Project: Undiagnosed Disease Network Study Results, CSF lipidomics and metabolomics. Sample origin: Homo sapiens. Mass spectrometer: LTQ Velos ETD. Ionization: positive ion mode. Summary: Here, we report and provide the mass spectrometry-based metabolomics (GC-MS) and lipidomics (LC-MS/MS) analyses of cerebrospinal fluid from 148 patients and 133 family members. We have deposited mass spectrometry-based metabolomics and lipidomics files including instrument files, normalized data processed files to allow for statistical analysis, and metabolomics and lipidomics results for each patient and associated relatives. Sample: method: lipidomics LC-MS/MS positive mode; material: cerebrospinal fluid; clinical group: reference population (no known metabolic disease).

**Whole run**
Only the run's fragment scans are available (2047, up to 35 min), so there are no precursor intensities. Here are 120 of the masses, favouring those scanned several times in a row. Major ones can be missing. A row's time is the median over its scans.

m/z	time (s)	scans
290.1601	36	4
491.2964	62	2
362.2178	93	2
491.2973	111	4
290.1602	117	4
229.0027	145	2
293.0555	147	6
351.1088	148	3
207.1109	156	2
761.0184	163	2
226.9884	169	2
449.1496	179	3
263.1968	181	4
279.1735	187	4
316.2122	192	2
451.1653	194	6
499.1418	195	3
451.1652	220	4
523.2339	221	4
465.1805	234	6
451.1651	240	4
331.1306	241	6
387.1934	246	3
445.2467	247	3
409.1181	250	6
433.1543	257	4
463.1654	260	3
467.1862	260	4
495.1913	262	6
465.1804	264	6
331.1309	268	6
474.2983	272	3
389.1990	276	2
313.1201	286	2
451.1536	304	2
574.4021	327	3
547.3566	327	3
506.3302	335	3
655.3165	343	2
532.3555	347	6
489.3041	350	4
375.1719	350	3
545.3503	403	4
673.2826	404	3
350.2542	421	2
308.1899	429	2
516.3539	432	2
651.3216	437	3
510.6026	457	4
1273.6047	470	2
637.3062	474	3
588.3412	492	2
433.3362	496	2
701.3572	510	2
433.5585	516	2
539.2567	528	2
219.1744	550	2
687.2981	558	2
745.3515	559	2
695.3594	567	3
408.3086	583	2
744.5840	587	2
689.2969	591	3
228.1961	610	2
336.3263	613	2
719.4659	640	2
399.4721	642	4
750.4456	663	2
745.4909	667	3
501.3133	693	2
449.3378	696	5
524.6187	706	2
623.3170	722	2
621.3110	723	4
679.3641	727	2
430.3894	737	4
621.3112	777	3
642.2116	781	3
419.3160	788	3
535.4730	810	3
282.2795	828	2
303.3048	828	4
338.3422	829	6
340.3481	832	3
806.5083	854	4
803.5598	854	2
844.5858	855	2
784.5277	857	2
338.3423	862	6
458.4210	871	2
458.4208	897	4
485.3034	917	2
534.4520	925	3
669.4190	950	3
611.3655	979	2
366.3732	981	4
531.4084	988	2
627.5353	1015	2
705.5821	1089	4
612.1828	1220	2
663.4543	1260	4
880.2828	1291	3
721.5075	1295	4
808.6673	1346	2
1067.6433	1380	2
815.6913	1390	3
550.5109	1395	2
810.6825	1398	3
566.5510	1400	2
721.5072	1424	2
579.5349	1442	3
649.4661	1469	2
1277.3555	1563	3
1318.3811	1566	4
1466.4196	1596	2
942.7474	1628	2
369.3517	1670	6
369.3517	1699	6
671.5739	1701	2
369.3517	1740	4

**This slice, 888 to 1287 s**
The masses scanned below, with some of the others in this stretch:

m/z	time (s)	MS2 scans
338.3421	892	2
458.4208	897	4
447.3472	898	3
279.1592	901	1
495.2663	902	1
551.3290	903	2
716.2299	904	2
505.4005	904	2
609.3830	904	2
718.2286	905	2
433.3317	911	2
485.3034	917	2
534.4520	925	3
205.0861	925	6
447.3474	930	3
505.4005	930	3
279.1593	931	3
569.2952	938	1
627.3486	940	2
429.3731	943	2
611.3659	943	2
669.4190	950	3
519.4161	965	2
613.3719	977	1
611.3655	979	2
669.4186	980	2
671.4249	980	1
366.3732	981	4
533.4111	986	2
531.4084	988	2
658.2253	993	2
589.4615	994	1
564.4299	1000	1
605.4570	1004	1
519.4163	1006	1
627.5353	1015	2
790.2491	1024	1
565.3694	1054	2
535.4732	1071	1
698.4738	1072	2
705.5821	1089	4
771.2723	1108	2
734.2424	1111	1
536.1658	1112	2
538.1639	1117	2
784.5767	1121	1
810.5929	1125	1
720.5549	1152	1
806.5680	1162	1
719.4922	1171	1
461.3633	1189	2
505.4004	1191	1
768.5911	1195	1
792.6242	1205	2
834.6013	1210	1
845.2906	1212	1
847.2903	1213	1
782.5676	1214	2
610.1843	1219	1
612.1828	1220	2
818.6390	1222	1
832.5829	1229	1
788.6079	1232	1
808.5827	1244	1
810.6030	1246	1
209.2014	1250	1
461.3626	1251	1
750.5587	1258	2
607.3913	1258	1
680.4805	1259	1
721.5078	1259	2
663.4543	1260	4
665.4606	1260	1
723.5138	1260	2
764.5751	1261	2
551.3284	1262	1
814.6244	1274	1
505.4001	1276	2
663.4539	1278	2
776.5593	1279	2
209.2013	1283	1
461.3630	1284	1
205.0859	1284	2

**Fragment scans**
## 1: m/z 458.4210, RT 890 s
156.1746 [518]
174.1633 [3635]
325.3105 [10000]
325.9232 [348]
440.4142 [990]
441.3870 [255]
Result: Best ion formula, uncertain: C27H56NO4+. Estimated probability 0.80.
Peaks:
  325.3105 = C21H41O2+
  156.1746 = C10H22N+

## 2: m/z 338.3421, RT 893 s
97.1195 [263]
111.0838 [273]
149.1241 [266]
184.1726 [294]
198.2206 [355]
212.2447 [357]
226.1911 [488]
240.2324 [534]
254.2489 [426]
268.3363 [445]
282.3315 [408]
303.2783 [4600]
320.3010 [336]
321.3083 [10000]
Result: Best ion formula, uncertain: C22H44NO+. This scan alone may not settle the call. Some main peaks are unassigned, so the spectrum may be mixed.

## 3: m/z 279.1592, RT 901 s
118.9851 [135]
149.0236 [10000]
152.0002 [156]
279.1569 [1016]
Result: Ion C16H23O4+, likely [M+H]+ of C16H22O4; structure open. Estimated probability 0.83.
Peaks:
  279.1569 = precursor
  149.0236 = C8H5O3+
Ranked candidates for C16H22O4 [M+H]+:
  0.34 Dibutyl phthalate, CCCCOC(=O)c1ccccc1C(=O)OCCCC
  0.05 Diisobutyl phthalate, CC(C)COC(=O)c1ccccc1C(=O)OCC(C)C
  0.04 Octyl hydrogen phthalate, CCCCCCCCOC(=O)c1ccccc1C(=O)O
  0.57 none of these

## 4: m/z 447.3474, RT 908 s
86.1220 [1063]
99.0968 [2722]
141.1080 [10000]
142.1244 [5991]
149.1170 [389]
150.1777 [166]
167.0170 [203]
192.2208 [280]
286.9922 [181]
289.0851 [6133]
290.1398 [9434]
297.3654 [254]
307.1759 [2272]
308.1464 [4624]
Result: Composition C28H47O4+; not identified further. This scan alone may not settle the call. Some main peaks are unassigned, so the spectrum may be mixed.

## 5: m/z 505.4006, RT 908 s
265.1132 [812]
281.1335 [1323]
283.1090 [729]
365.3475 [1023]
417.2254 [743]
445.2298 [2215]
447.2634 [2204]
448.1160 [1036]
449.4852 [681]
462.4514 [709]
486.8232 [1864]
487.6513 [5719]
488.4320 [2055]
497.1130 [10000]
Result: Best ion formula, uncertain: C30H53N2O4+. This scan alone may not settle the call. Some main peaks are unassigned, so the spectrum may be mixed.

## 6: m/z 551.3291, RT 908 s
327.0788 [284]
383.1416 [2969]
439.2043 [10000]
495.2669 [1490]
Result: [M+H]+ of C34H47O4P; best candidate, uncertain: bis(2,4-ditert-butylphenyl) phenyl phosphate, CC(C)(C)c1ccc(OP(=O)(Oc2ccccc2)Oc2ccc(C(C)(C)C)cc2C(C)(C)C)c(C(C)(C)C)c1. Estimated probability 0.55. Likely class: Organic phosphoric acids and derivatives.
Peaks:
  495.2669 = C30H40O4P+
  439.2043 = C26H32O4P+
  383.1416 = C22H24O4P+
Ranked candidates for C34H47O4P [M+H]+:
  0.55 bis(2,4-ditert-butylphenyl) phenyl phosphate, CC(C)(C)c1ccc(OP(=O)(Oc2ccccc2)Oc2ccc(C(C)(C)C)cc2C(C)(C)C)c(C(C)(C)C)c1
  0.45 none of these

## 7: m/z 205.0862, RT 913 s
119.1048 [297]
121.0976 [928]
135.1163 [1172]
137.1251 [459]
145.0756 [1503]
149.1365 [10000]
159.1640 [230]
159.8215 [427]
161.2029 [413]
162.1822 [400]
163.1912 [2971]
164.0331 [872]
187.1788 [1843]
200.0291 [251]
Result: Best ion formula, uncertain: C12H13O3+. This scan alone may not settle the call. Some main peaks are unassigned, so the spectrum may be mixed.

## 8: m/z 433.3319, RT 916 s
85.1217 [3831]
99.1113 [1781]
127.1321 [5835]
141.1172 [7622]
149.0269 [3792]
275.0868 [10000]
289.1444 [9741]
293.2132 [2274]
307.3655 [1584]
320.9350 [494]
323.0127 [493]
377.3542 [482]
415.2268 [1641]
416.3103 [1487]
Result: Best ion formula, uncertain: C27H45O4+. This scan alone may not settle the call. Some main peaks are unassigned, so the spectrum may be mixed.

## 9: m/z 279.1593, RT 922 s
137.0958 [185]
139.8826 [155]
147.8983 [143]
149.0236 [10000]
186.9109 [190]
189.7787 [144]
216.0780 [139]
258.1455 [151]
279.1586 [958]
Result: [M+H]+ of C16H22O4; a weak lead is Dibutyl phthalate, CCCCOC(=O)c1ccccc1C(=O)OCCCC or something close to it. Estimated probability 0.52.
Peaks:
  279.1586 = precursor
  149.0236 = C8H5O3+

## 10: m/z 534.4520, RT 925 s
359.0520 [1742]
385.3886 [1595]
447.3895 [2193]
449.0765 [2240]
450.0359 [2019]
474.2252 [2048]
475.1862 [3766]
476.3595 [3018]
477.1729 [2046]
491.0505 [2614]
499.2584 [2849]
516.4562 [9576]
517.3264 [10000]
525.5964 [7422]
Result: Best ion formula, uncertain: C33H60NO4+. This scan alone may not settle the call. Some main peaks are unassigned, so the spectrum may be mixed.

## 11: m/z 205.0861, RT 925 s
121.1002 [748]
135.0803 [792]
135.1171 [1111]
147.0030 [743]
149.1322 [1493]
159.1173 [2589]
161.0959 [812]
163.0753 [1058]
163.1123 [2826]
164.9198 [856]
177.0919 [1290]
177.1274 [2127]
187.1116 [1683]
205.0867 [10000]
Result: Best ion formula, uncertain: C12H13O3+. This scan alone may not settle the call.

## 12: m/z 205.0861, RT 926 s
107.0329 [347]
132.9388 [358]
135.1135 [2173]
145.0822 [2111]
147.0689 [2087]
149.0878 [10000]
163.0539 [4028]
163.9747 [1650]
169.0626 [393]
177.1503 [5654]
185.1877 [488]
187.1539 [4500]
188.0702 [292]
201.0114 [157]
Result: Best ion formula, uncertain: C12H13O3+. This scan alone may not settle the call. Some main peaks are unassigned, so the spectrum may be mixed.

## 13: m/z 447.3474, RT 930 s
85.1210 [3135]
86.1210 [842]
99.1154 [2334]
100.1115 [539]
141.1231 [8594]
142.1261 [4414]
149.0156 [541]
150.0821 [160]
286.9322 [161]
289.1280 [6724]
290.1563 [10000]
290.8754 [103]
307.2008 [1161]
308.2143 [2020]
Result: Best ion formula, uncertain: C28H47O4+. This scan alone may not settle the call. Some main peaks are unassigned, so the spectrum may be mixed.

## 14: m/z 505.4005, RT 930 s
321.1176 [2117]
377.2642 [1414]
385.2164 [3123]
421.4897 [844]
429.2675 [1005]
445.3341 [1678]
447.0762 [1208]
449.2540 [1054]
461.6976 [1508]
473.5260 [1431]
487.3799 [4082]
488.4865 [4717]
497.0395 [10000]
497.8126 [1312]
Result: Best ion formula, uncertain: C30H53N2O4+. This scan alone may not settle the call. Some main peaks are unassigned, so the spectrum may be mixed.

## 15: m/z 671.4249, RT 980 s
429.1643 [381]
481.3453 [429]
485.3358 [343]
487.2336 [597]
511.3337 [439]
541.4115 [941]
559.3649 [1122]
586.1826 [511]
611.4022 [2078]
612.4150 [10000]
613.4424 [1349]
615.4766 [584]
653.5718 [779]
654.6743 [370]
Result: Best ion formula, uncertain: C36H60N2NaO8+. Estimated probability 0.58.
Peaks:
  612.4150 = C36H56N2O6+•
  611.4022 = C34H56N2NaO6+
  559.3649 = C33H51O7+

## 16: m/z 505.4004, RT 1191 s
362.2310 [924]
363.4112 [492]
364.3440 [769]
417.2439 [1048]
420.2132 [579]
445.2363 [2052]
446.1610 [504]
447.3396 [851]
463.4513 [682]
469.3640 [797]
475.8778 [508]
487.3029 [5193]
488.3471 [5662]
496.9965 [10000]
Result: Best ion formula, uncertain: C30H53N2O4+. This scan alone may not settle the call. Some main peaks are unassigned, so the spectrum may be mixed.

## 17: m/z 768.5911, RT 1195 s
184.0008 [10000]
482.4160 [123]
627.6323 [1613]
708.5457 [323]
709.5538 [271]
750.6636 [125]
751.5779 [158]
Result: A weak lead: PC 36:2, C44H84NO8P, [M+H-H2O]+. This scan alone may not settle the call. Estimated probability 0.69.
Peaks:
  627.6323 = C43H81NO+•
  184.0008 = C3H7NO6P+

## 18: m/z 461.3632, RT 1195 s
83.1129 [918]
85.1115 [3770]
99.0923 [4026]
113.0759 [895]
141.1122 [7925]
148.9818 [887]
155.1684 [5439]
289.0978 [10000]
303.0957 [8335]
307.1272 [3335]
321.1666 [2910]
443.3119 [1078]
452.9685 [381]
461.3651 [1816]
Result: Composition C29H49O4+; not identified further. This scan alone may not settle the call. Some main peaks are unassigned, so the spectrum may be mixed.

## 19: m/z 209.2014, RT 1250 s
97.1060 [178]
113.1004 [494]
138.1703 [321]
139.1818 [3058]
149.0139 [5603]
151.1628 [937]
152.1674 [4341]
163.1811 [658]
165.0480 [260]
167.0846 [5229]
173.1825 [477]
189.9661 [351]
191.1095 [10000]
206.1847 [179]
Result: Composition C13H25N2+; not identified further. This scan alone may not settle the call. Some main peaks are unassigned, so the spectrum may be mixed.

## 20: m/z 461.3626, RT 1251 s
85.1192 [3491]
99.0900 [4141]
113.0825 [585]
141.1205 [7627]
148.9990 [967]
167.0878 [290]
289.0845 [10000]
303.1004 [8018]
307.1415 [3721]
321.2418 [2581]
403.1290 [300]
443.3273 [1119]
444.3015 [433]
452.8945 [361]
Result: Composition C29H49O4+; not identified further. This scan alone may not settle the call. Some main peaks are unassigned, so the spectrum may be mixed.

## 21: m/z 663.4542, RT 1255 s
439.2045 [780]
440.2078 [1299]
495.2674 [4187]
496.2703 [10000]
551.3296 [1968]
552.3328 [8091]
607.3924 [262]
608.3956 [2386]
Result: [M+H]+ of C42H63O4P; best candidate, uncertain: Tris(2,4-di-tert-butylphenyl)phosphate, CC(C)(C)c1ccc(OP(=O)(Oc2ccc(C(C)(C)C)cc2C(C)(C)C)Oc2ccc(C(C)(C)C)cc2C(C)(C)C)c(C(C)(C)C)c1.

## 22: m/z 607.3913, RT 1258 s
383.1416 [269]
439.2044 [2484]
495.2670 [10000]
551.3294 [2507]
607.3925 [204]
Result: Ion C38H56O4P+, likely [M+H]+ of C38H55O4P; structure open. Estimated probability 0.88.
Peaks:
  607.3925 = precursor
  551.3294 = C34H48O4P+
  495.2670 = C30H40O4P+
  439.2044 = C26H32O4P+
Ranked candidates for C38H55O4P [M+H]+:
  0.16 CC(C)(C)c1ccc(OP(=O)(Oc2ccc(C(C)(C)C)cc2C(C)(C)C)Oc2ccc(C(C)(C)C)cc2C(C)(C)C)cc1 (in silico)
  0.04 (2-tert-butylphenyl) bis(2,4-ditert-butylphenyl) phosphate, CC(C)(C)c1ccc(OP(=O)(Oc2ccccc2C(C)(C)C)Oc2ccc(C(C)(C)C)cc2C(C)(C)C)c(C(C)(C)C)c1
  0.80 none of these

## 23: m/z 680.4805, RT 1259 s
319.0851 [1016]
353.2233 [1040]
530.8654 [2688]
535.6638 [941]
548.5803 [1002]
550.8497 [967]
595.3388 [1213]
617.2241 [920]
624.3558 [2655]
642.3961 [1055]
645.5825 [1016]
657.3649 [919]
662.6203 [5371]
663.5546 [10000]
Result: Best ion formula, uncertain: C42H67NO4P+. Another ion of the same compound would help confirm this. Some main peaks are unassigned, so the spectrum may be mixed.

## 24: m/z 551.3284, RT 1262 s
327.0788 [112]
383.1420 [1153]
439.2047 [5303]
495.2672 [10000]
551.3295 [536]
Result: Ion C34H48O4P+, likely [M+H]+ of C34H47O4P; structure open. Estimated probability 0.75.
Peaks:
  551.3295 = precursor
  495.2672 = C30H40O4P+
  439.2047 = C26H32O4P+
  383.1420 = C22H24O4P+
Ranked candidates for C34H47O4P [M+H]+:
  0.28 bis(2,4-ditert-butylphenyl) phenyl phosphate, CC(C)(C)c1ccc(OP(=O)(Oc2ccccc2)Oc2ccc(C(C)(C)C)cc2C(C)(C)C)c(C(C)(C)C)c1
  0.03 CC(C)(C)c1ccc(OP(=O)(Oc2ccc(C(C)(C)C)cc2)Oc2ccc(C(C)(C)C)cc2C(C)(C)C)cc1 (in silico)
  0.69 none of these

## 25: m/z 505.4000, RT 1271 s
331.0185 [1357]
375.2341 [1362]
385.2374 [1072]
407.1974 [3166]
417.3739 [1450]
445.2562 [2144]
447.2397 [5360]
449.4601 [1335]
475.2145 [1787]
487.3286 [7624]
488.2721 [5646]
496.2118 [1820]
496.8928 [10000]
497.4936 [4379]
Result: Best ion formula, uncertain: C30H53N2O4+. This scan alone may not settle the call. Some main peaks are unassigned, so the spectrum may be mixed.

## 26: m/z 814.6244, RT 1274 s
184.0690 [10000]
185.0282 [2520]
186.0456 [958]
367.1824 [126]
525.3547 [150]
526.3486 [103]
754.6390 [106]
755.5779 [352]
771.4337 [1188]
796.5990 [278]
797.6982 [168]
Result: Best ion formula, uncertain: C46H87NO8P+. The selected precursor is its M+2 isotope peak.

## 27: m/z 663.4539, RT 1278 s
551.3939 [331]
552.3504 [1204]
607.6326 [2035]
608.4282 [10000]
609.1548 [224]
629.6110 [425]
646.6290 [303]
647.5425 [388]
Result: Composition C42H64O4P+; not identified further. This scan alone may not settle the call.

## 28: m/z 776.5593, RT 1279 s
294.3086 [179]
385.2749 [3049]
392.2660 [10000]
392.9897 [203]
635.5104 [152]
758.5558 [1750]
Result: Best ion formula, uncertain: C45H79NO7P+.

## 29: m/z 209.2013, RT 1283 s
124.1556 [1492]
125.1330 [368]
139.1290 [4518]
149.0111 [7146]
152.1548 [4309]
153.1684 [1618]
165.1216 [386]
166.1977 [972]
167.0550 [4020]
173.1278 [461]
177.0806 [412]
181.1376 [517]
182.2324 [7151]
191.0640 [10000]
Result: Composition C13H25N2+; not identified further. This scan alone may not settle the call. Some main peaks are unassigned, so the spectrum may be mixed.

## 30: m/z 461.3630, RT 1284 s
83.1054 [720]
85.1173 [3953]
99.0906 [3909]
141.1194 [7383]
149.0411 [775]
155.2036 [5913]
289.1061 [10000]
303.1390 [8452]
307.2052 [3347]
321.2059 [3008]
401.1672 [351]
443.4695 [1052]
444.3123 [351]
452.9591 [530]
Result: Composition C29H49O4+; not identified further. This scan alone may not settle the call. Some main peaks are unassigned, so the spectrum may be mixed.

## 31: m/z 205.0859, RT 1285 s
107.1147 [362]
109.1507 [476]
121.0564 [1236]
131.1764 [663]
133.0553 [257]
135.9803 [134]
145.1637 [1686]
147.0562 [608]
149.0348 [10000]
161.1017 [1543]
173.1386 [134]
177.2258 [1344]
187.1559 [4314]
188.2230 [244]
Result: Best ion formula, uncertain: C12H13O3+. This scan alone may not settle the call. Some main peaks are unassigned, so the spectrum may be mixed.

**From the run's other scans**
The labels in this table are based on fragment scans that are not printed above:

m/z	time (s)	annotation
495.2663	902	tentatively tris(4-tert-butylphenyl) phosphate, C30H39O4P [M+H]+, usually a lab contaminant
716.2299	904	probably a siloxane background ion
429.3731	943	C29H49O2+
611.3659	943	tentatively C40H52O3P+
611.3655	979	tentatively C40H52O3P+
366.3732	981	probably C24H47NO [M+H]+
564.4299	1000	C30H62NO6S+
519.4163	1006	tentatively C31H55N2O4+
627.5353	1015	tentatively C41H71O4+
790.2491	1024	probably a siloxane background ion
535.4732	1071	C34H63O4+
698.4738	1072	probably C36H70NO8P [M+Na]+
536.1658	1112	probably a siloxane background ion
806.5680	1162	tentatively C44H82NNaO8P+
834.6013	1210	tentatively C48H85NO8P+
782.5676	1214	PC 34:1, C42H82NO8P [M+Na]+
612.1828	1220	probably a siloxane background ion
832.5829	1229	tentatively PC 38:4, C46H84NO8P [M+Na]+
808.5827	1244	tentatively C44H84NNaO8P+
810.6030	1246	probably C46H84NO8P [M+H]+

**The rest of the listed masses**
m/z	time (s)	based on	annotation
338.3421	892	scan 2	tentatively C22H44NO+ (the spectrum may be mixed)
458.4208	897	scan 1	tentatively C27H56NO4+
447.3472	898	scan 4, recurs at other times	probably C28H47O4+ (the spectrum may be mixed) (perhaps background, or a peak's tail)
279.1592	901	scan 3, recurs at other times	probably C16H22O4 [M+H]+ (perhaps background, or a peak's tail)
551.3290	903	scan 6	tentatively bis(2,4-ditert-butylphenyl) phenyl phosphate, C34H47O4P [M+H]+, usually a lab contaminant
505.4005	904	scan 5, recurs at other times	tentatively C30H53N2O4+ (the spectrum may be mixed) (perhaps background, or a peak's tail)
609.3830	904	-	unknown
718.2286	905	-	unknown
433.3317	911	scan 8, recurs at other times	tentatively C27H45O4+ (the spectrum may be mixed) (perhaps background, or a peak's tail)
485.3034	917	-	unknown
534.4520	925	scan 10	tentatively C33H60NO4+ (the spectrum may be mixed)
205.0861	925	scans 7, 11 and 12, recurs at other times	tentatively C12H13O3+ (the spectrum may be mixed) (perhaps background, or a peak's tail)
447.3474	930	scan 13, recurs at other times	tentatively C28H47O4+ (the spectrum may be mixed) (perhaps background, or a peak's tail)
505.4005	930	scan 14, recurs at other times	tentatively C30H53N2O4+ (the spectrum may be mixed) (perhaps background, or a peak's tail)
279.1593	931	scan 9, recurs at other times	tentatively Dibutyl phthalate or an isomer, C16H22O4 [M+H]+, usually a lab contaminant (perhaps background, or a peak's tail)
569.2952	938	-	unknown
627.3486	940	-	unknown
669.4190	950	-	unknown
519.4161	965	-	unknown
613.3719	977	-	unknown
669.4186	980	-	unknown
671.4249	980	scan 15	tentatively C36H60N2NaO8+
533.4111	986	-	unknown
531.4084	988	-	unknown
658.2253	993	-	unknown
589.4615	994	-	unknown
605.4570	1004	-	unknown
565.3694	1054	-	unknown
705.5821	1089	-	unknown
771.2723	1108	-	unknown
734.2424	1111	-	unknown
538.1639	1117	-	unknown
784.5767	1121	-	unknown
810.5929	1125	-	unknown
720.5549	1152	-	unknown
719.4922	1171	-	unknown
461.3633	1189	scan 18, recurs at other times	probably C29H49O4+ (the spectrum may be mixed) (perhaps background, or a peak's tail)
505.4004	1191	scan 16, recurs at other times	tentatively C30H53N2O4+ (the spectrum may be mixed) (perhaps background, or a peak's tail)
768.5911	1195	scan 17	tentatively PC 36:2, C44H84NO8P [M+H-H2O]+
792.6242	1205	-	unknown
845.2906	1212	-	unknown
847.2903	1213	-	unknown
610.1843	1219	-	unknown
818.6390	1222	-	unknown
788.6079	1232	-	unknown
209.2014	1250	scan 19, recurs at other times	probably C13H25N2+ (the spectrum may be mixed) (perhaps background, or a peak's tail)
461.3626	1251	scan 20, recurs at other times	probably C29H49O4+ (the spectrum may be mixed) (perhaps background, or a peak's tail)
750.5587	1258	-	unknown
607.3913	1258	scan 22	probably C38H55O4P [M+H]+
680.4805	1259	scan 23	tentatively C42H67NO4P+ (the spectrum may be mixed)
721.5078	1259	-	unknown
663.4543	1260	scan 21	tentatively Tris(2,4-di-tert-butylphenyl)phosphate, C42H63O4P [M+H]+, usually a lab contaminant
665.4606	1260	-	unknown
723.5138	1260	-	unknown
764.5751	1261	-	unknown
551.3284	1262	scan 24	probably C34H47O4P [M+H]+
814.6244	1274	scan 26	perhaps an isotope peak of C46H87NO8P+
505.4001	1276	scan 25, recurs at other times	tentatively C30H53N2O4+ (the spectrum may be mixed) (perhaps background, or a peak's tail)
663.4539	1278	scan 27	probably C42H64O4P+
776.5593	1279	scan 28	tentatively C45H79NO7P+
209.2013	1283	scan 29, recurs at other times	probably C13H25N2+ (the spectrum may be mixed) (perhaps background, or a peak's tail)
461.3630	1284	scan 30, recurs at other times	probably C29H49O4+ (the spectrum may be mixed) (perhaps background, or a peak's tail)
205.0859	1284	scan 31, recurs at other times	tentatively C12H13O3+ (the spectrum may be mixed) (perhaps background, or a peak's tail)